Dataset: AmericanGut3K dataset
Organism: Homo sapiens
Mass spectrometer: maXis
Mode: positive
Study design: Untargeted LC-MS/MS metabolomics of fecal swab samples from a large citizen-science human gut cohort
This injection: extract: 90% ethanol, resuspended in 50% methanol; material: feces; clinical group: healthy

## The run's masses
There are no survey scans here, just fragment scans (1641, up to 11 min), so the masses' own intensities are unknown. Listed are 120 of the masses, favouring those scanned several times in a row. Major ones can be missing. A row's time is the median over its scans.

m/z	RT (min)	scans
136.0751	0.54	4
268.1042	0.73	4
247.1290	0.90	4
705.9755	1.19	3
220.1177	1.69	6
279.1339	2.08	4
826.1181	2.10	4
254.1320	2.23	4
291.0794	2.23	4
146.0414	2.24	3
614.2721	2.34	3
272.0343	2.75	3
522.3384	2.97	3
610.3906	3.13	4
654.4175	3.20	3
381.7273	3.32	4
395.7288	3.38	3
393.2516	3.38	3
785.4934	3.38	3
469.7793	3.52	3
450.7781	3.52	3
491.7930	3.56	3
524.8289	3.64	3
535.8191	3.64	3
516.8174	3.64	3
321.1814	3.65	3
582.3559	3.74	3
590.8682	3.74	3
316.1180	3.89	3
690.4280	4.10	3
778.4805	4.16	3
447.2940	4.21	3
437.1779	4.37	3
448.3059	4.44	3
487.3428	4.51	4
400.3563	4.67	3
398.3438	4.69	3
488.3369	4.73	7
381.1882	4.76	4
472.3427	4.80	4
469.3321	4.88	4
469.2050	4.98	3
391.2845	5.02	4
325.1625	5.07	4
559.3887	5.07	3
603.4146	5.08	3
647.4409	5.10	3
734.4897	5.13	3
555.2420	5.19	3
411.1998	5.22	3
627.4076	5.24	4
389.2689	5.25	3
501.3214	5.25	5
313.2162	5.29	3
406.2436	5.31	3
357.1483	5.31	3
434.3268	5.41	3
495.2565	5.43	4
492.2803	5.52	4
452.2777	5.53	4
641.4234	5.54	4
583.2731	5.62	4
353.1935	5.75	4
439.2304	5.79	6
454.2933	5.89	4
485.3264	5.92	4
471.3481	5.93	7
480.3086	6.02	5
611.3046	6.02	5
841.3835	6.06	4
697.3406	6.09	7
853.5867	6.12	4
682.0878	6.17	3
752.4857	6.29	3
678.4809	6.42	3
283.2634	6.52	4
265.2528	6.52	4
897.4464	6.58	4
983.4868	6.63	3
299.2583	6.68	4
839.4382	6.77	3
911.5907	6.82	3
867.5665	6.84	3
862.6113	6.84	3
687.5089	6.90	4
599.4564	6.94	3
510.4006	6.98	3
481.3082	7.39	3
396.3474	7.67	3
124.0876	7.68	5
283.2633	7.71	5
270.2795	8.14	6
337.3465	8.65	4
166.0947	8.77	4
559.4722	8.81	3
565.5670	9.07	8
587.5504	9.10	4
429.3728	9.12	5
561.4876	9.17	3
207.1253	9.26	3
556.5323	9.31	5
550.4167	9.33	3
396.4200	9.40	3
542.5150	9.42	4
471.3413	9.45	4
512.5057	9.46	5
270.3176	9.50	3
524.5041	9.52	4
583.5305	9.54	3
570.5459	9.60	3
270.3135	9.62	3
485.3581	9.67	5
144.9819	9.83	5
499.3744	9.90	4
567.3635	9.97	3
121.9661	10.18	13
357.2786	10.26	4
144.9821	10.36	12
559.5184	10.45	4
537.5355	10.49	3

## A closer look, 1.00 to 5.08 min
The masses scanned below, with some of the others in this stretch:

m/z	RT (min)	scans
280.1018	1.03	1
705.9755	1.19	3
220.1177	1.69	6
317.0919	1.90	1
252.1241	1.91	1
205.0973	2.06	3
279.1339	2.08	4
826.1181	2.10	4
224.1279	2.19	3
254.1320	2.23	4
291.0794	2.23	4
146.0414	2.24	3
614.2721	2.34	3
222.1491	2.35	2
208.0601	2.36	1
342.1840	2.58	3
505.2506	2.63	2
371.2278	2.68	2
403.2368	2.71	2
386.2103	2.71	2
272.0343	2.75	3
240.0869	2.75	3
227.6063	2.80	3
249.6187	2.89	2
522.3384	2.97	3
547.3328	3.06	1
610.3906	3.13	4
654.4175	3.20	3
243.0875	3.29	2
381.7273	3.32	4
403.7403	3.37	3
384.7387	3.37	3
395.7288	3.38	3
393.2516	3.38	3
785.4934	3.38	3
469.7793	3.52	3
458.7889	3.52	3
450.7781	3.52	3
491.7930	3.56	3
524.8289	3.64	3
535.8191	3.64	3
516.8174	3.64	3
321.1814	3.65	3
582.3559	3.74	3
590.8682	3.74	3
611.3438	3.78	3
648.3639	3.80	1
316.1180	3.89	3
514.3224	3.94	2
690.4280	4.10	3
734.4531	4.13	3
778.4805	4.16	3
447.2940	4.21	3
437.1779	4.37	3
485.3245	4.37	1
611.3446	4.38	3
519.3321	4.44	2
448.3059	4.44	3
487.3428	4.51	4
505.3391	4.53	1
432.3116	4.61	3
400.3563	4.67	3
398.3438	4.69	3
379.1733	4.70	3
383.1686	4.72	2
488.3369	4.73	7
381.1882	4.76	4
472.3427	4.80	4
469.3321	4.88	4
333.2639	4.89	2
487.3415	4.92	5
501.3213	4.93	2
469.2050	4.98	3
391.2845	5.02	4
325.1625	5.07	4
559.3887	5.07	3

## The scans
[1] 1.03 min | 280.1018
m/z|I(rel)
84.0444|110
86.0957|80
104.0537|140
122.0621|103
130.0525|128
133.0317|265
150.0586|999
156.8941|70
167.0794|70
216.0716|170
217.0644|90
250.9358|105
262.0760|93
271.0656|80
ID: Low-mass fragments fit 86.0957 C5H12N+, 84.0444 C4H6NO+.

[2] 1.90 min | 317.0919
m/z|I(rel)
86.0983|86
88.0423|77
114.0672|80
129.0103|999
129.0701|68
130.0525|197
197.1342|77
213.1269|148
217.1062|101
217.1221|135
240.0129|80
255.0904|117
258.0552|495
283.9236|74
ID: Low-mass fragments fit 129.0701 C10H9+.

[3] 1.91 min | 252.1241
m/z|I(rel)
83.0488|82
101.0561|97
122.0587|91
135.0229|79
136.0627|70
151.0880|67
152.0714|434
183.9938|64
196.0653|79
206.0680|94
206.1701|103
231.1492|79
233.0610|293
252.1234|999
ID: Ion formula probably C13H18NO4+. This spectrum alone may not be enough to confirm it.

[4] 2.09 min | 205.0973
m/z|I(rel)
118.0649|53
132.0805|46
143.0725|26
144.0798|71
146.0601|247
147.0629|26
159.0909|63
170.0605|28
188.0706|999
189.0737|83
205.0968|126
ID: Tryptophan, C11H12N2O2, [M+H]+, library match (level 2). SMILES NC(Cc1c[nH]c2ccccc12)C(=O)O Ambiguous: O=C(O)CNCc1c[nH]c2ccccc12 fits too. (Organoheterocyclic compounds > Indoles and derivatives).
Peak formulas, by exact mass:
  118.0649: C8H8N+
  132.0805: C9H10N+
  144.0798: C10H10N+
  146.0601: C9H8NO+
  159.0909: C10H11N2+
  170.0605: C11H8NO+
  188.0706: C11H10NO2+
  205.0968: precursor

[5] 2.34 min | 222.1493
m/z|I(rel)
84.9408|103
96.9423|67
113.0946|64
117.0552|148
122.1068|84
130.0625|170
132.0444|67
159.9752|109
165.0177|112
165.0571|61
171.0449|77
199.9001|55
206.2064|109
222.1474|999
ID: Ion formula probably C13H20NO2+. A better scan would help confirm this.

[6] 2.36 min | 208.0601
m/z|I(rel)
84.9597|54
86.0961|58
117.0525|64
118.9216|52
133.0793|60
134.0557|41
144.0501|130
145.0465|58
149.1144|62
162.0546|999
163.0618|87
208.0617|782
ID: C10H10NO4+; most likely C10H9NO4 as [M+H]+. No structure assigned. A better scan would help confirm this. Confidence 0.91.
Peak formulas, by exact mass:
  162.0546: C9H8NO2+
  208.0617: precursor
Possible structures for C10H9NO4 [M+H]+ (probability):
  2-(6-hydroxy-2-oxo-1,3-dihydroindol-3-yl)acetic acid, O=C(O)CC1C(=O)Nc2cc(O)ccc21 (0.07)
  2-(7-hydroxy-2-oxo-1,3-dihydroindol-3-yl)acetic acid, O=C(O)CC1C(=O)Nc2c(O)cccc21 (0.06)
  2-(5-hydroxy-2-oxo-1,3-dihydroindol-3-yl)acetic acid, O=C(O)CC1C(=O)Nc2ccc(O)cc21 (in silico) (0.04)
  other (0.83)

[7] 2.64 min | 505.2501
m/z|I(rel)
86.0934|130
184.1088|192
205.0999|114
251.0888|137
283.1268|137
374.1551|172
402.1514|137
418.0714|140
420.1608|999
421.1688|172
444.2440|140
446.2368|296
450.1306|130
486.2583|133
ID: No annotation.

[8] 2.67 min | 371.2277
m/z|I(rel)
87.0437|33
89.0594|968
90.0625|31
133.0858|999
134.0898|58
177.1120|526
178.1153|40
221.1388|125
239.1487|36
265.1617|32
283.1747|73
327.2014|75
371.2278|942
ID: Composition C16H35O9+; not identified further. Confidence 0.99. Likely class: Organooxygen compounds.
Peak formulas, by exact mass:
  89.0594: C4H9O2+
  133.0858: C6H13O3+
  177.1120: C8H17O4+
  221.1388: C10H21O5+
  283.1747: C12H27O7+
  327.2014: C14H31O8+
  371.2278: precursor

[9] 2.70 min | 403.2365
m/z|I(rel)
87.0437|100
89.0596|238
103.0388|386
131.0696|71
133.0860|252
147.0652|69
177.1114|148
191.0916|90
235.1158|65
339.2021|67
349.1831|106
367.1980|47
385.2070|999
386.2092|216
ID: Probably not a sample metabolite as such: magnesium adduct ion, MgC14H36N4O6Na+. Confidence 0.73.

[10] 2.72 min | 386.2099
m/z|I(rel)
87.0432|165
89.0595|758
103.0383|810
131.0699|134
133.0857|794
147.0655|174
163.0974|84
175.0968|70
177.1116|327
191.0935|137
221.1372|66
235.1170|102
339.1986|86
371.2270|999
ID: Probably not a sample metabolite as such: magnesium adduct ion, MgC13H34N2O9+. Confidence 0.74.

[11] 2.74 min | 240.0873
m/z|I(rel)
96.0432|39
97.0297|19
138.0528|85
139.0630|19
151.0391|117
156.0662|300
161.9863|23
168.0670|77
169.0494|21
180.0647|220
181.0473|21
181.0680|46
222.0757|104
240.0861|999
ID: Ion formula probably C11H14NO5+. Confidence 0.83.
Peak formulas, by exact mass:
  151.0391: C8H7O3+
  156.0662: C7H10NO3+
  169.0494: C8H9O4+
  180.0647: C9H10NO3+
  222.0757: C11H12NO4+
  240.0861: precursor

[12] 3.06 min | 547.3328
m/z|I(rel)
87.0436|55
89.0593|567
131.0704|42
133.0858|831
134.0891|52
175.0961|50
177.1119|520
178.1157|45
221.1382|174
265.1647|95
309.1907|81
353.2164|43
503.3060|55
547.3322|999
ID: Composition C24H51O13+; not identified further. Confidence 0.99.
Peak formulas, by exact mass:
  87.0436: C4H7O2+
  89.0593: C4H9O2+
  131.0704: C6H11O3+
  133.0858: C6H13O3+
  175.0961: C8H15O4+
  177.1119: C8H17O4+
  221.1382: C10H21O5+
  265.1647: C12H25O6+
  309.1907: C14H29O7+
  353.2164: C16H33O8+
  503.3060: C22H47O12+
  547.3322: precursor

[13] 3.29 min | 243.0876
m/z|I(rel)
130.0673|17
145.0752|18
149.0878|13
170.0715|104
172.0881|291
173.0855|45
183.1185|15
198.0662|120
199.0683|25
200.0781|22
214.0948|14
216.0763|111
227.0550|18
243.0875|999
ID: Level 2: lumichrome | C12H10N4O2 | [M+H]+ | Cc1cc2nc3[nH]c(=O)[nH]c(=O)c3nc2cc1C. (Organoheterocyclic compounds > Pteridines and derivatives).
Peak formulas, by exact mass:
  145.0752: C9H9N2+
  170.0715: C10H8N3+
  198.0662: C11H8N3O+
  216.0763: C11H10N3O2+
  243.0875: precursor

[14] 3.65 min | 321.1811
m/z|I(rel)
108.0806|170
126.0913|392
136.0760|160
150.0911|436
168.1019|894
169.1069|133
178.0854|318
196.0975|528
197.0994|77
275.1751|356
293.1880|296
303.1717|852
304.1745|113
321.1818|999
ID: C17H25N2O4+; most likely C17H24N2O4 as [M+H]+. No structure assigned. Confidence 0.90.
Peak formulas, by exact mass:
  108.0806: C7H10N+
  126.0913: C7H12NO+
  136.0760: C8H10NO+
  150.0911: C9H12NO+
  168.1019: C9H14NO2+
  178.0854: C10H12NO2+
  196.0975: C10H14NO3+
  275.1751: C16H23N2O2+
  303.1717: C17H23N2O3+
  321.1818: precursor

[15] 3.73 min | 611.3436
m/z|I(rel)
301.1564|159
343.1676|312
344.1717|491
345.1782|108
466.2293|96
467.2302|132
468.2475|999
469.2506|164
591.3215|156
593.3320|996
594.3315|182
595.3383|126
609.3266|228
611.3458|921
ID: C33H47N4O7+; most likely C33H46N4O7 as [M+H]+. No structure assigned. Confidence 0.92. Likely class: Tetrapyrroles and derivatives.
Peak formulas, by exact mass:
  301.1564: C17H21N2O3+
  344.1717: C16H26NO7+
  468.2475: C26H34N3O5+
  593.3320: C33H45N4O6+
  611.3458: precursor

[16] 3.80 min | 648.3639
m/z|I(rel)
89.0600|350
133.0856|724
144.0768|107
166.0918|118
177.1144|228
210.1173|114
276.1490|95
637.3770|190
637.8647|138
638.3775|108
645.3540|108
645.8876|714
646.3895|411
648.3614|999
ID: Low-mass fragments fit 89.0600 C4H9O2+. Possible markers: 89.0600 (polyethylene glycol unit).

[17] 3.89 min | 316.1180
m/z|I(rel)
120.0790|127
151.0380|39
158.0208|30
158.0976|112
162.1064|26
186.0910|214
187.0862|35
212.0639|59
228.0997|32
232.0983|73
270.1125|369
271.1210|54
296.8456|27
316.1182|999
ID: C17H18NO5+; most likely C17H17NO5 as [M+H]+. No structure assigned. Confidence 0.82.
Peak formulas, by exact mass:
  151.0380: C8H7O3+
  186.0910: C12H12NO+
  232.0983: C13H14NO3+
  270.1125: C16H16NO3+
  271.1210: C16H17NO3+•
  316.1182: precursor

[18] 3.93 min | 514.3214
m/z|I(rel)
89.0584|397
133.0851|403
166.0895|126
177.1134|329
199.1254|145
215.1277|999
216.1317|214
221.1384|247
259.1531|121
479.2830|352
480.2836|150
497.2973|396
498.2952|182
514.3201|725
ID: C23H48NO11+; most likely C23H44O11 as [M+NH4]+. No structure assigned. Confidence 0.91.
Peak formulas, by exact mass:
  133.0851: C6H13O3+
  215.1277: C11H19O4+
  221.1384: C10H21O5+
  259.1531: C13H23O5+
  479.2830: C23H43O10+
  497.2973: C23H45O11+
  514.3201: precursor
Possible structures for C23H44O11 [M+NH4]+ (probability):
  O=C(O)CCCCCCCC(=O)OCCOCCOCCOCCOCCOCCOCCO (in silico) (0.20)
  other (0.80)

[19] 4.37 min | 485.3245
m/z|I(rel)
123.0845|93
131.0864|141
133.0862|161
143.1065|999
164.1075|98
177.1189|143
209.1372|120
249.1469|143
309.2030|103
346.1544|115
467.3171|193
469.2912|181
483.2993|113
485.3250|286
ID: Ion formula probably C30H45O5+. Confidence 0.77.
Peak formulas, by exact mass:
  131.0864: C10H11+
  143.1065: C8H15O2+
  209.1372: C9H21O5+
  249.1469: C15H21O3+
  467.3171: C30H43O4+
  485.3250: precursor

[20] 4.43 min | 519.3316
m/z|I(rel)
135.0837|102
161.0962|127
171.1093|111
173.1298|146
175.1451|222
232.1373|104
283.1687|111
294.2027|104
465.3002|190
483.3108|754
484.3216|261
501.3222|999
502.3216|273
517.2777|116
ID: Composition C30H47O7+; not identified further. Confidence 0.96.
Peak formulas, by exact mass:
  161.0962: C11H13O+
  283.1687: C19H23O2+
  465.3002: C30H41O4+
  483.3108: C30H43O5+
  484.3216: C30H44O5+•
  501.3222: C30H45O6+
Possible structures for C30H46O7 [M+H]+ (probability):
  Ganoderic Acid C2, CC(CC(=O)CC(C)C1CC(O)C2(C)C3=C(C(=O)CC12C)C1(C)CCC(O)C(C)(C)C1CC3O)C(=O)O (0.14)
  CC1(C)CCC2(C(=O)O)CCC3(C)C(=CC(=O)C4C5(C)CC(O)C(O)C(C)(CO)C5CCC43C)C2C1O (0.10)
  other (0.76)

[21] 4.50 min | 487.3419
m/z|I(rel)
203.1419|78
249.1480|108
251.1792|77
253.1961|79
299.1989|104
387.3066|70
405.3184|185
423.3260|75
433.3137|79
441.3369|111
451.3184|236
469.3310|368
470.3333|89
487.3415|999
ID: C30H47O5+; most likely C30H46O5 as [M+H]+. No structure assigned. Confidence 0.90.
Peak formulas, by exact mass:
  203.1419: C14H19O+
  249.1480: C15H21O3+
  251.1792: C19H23+
  253.1961: C19H25+
  299.1989: C20H27O2+
  387.3066: C29H39+
  423.3260: C29H43O2+
  441.3369: C29H45O3+
  451.3184: C30H43O3+
  469.3310: C30H45O4+
  487.3415: precursor
Possible structures for C30H46O5 [M+H]+ (probability):
  CC1(C(=O)O)CCC2(C)CCC3(C)C(=CC(=O)C4C5(C)CC(O)C(O)C(C)(C)C5CCC43C)C2C1 (0.07)
  2-Oxopomolic acid, CC1CCC2(C(=O)O)CCC3(C)C(=CCC4C5(C)CC(=O)C(O)C(C)(C)C5CCC43C)C2C1(C)O (0.05)
  other (0.88)

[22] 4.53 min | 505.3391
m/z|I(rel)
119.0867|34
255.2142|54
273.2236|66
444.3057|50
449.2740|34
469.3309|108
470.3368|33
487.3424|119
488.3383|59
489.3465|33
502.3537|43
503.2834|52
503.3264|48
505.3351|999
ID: Ion formula probably C26H49O9+. A better scan would help confirm this.

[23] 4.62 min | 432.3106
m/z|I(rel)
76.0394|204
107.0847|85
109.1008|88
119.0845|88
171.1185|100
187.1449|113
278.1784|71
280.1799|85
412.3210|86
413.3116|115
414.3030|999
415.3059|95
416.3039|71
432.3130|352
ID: Composition C26H42NO4+; not identified further. Confidence 0.99.
Peak formulas, by exact mass:
  76.0394: C2H6NO2+
  107.0847: C8H11+
  109.1008: C8H13+
  414.3030: C26H40NO3+
  432.3130: precursor

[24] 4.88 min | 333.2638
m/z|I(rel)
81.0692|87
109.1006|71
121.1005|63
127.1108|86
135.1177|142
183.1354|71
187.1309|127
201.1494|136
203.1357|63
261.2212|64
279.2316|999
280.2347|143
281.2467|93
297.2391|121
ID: C18H37O5+; most likely C18H36O5 as [M+H]+. No structure assigned. Confidence 0.94. Likely class: Fatty Acyls.
Peak formulas, by exact mass:
  81.0692: C6H9+
  109.1006: C8H13+
  121.1005: C9H13+
  127.1108: C8H15O+
  135.1177: C10H15+
  201.1494: C11H21O3+
  261.2212: C18H29O+
  279.2316: C18H31O2+
Possible structures for C18H36O5 [M+H]+ (probability):
  10,11,12-trihydroxyoctadecanoic acid, CCCCCCC(O)C(O)C(O)CCCCCCCCC(=O)O (0.09)
  9,11,12-trihydroxyoctadecanoic acid, CCCCCCC(O)C(O)CC(O)CCCCCCCC(=O)O (0.04)
  9,10,12-trihydroxyoctadecanoic acid, CCCCCCC(O)CC(O)C(O)CCCCCCCC(=O)O (0.04)
  Isophloionolic acid, O=C(O)CCCCCCCC(O)C(O)CCCCCCCCO (0.03)
  other (0.80)

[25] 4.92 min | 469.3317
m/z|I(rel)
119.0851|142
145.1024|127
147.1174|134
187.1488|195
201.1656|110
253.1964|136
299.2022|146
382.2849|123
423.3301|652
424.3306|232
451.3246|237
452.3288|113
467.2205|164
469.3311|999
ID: Composition C30H45O4+; not identified further. Another ion of the same compound would help confirm this.

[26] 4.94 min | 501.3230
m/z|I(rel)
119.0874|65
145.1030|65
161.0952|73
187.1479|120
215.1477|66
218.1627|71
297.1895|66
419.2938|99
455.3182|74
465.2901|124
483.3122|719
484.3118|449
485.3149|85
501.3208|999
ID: Ion formula probably C30H45O6+. A better scan would help confirm this. Confidence 0.75.
Peak formulas, by exact mass:
  161.0952: C11H13O+
  187.1479: C14H19+
  419.2938: C29H39O2+
  455.3182: C29H43O4+
  483.3122: C30H43O5+
  501.3208: precursor

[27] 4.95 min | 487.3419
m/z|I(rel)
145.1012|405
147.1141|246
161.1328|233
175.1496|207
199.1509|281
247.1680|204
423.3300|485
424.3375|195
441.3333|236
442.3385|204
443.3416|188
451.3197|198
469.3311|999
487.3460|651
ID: Precursor loses H2O to 469.3311, 2 H2O to 451.3197. Low-mass fragments fit 161.1328 C12H17+, 145.1012 C11H13+.

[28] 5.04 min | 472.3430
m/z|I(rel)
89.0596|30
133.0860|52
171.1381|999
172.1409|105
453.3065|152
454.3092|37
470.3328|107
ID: Candidate ion formulas, none certain: C29H46NO4+, score 0.17.

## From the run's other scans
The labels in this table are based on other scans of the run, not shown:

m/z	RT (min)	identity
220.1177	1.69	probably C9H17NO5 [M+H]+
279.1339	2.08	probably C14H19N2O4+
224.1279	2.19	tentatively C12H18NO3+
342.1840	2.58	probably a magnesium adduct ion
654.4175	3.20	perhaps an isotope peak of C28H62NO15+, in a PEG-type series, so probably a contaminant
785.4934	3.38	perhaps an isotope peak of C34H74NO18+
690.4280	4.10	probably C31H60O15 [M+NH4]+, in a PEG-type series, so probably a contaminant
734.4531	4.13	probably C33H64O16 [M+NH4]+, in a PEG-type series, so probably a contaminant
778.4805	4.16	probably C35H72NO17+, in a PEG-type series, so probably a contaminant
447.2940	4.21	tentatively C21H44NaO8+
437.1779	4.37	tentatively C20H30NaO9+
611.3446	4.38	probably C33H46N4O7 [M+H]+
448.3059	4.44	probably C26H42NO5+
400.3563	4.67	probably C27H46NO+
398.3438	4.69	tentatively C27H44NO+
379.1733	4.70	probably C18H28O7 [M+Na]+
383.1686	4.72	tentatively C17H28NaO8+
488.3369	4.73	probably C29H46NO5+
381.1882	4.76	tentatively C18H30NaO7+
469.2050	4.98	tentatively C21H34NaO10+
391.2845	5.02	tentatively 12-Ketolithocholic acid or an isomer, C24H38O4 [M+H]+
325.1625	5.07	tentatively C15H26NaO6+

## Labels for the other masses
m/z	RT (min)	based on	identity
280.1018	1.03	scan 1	not assigned
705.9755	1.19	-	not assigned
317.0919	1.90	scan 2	not assigned
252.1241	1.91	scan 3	tentatively C13H18NO4+
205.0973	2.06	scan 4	putatively Tryptophan or an isomer, C11H12N2O2 [M+H]+
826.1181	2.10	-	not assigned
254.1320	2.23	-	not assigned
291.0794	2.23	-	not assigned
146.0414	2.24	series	probably an ethoxylated polymer, in a series 44.026 Da apart in neutral mass
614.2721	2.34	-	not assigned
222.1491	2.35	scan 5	tentatively C13H20NO2+
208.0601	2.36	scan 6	probably C10H9NO4 [M+H]+
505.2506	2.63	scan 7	not assigned
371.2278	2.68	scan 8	C16H35O9+
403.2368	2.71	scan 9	probably a magnesium adduct ion, in a PEG-type series, so probably a contaminant
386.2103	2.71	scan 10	probably a magnesium adduct ion
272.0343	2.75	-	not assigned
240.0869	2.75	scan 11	tentatively C11H14NO5+
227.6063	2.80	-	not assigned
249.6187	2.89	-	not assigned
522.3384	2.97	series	probably an ethoxylated polymer, in a series 44.026 Da apart in neutral mass
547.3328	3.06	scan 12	C24H51O13+
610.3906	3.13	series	probably an ethoxylated polymer, in a series 44.026 Da apart in neutral mass
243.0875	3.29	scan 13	putatively lumichrome, C12H10N4O2 [M+H]+
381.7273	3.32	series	probably an ethoxylated polymer, in a series 44.026 Da apart in neutral mass
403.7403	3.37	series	probably an ethoxylated polymer, in a series 44.026 Da apart in neutral mass
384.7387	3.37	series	probably an ethoxylated polymer, in a series 44.026 Da apart in neutral mass
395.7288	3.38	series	probably an ethoxylated polymer, in a series 44.026 Da apart in neutral mass
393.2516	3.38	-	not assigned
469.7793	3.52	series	probably an ethoxylated polymer, in a series 44.026 Da apart in neutral mass
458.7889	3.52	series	probably an ethoxylated polymer, in a series 44.026 Da apart in neutral mass
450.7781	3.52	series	probably an ethoxylated polymer, in a series 44.026 Da apart in neutral mass
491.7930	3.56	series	probably an ethoxylated polymer, in a series 44.026 Da apart in neutral mass
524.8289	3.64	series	probably an ethoxylated polymer, in a series 44.026 Da apart in neutral mass
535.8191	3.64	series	probably an ethoxylated polymer, in a series 44.026 Da apart in neutral mass
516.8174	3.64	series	probably an ethoxylated polymer, in a series 44.026 Da apart in neutral mass
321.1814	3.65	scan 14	probably C17H24N2O4 [M+H]+
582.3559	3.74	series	probably an ethoxylated polymer, in a series 44.026 Da apart in neutral mass
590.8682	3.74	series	probably an ethoxylated polymer, in a series 44.026 Da apart in neutral mass
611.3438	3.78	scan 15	probably C33H46N4O7 [M+H]+
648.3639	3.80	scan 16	not assigned
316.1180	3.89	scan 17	probably C17H17NO5 [M+H]+
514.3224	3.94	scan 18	probably C23H44O11 [M+NH4]+
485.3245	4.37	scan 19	tentatively C30H45O5+
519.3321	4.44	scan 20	C30H47O7+
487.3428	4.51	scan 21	probably C30H46O5 [M+H]+
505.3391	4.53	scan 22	tentatively C26H49O9+
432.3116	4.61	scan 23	C26H42NO4+
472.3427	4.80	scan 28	not assigned
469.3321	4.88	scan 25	probably C30H45O4+
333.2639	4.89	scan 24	probably C18H36O5 [M+H]+
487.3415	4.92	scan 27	not assigned
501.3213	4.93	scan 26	tentatively C30H45O6+
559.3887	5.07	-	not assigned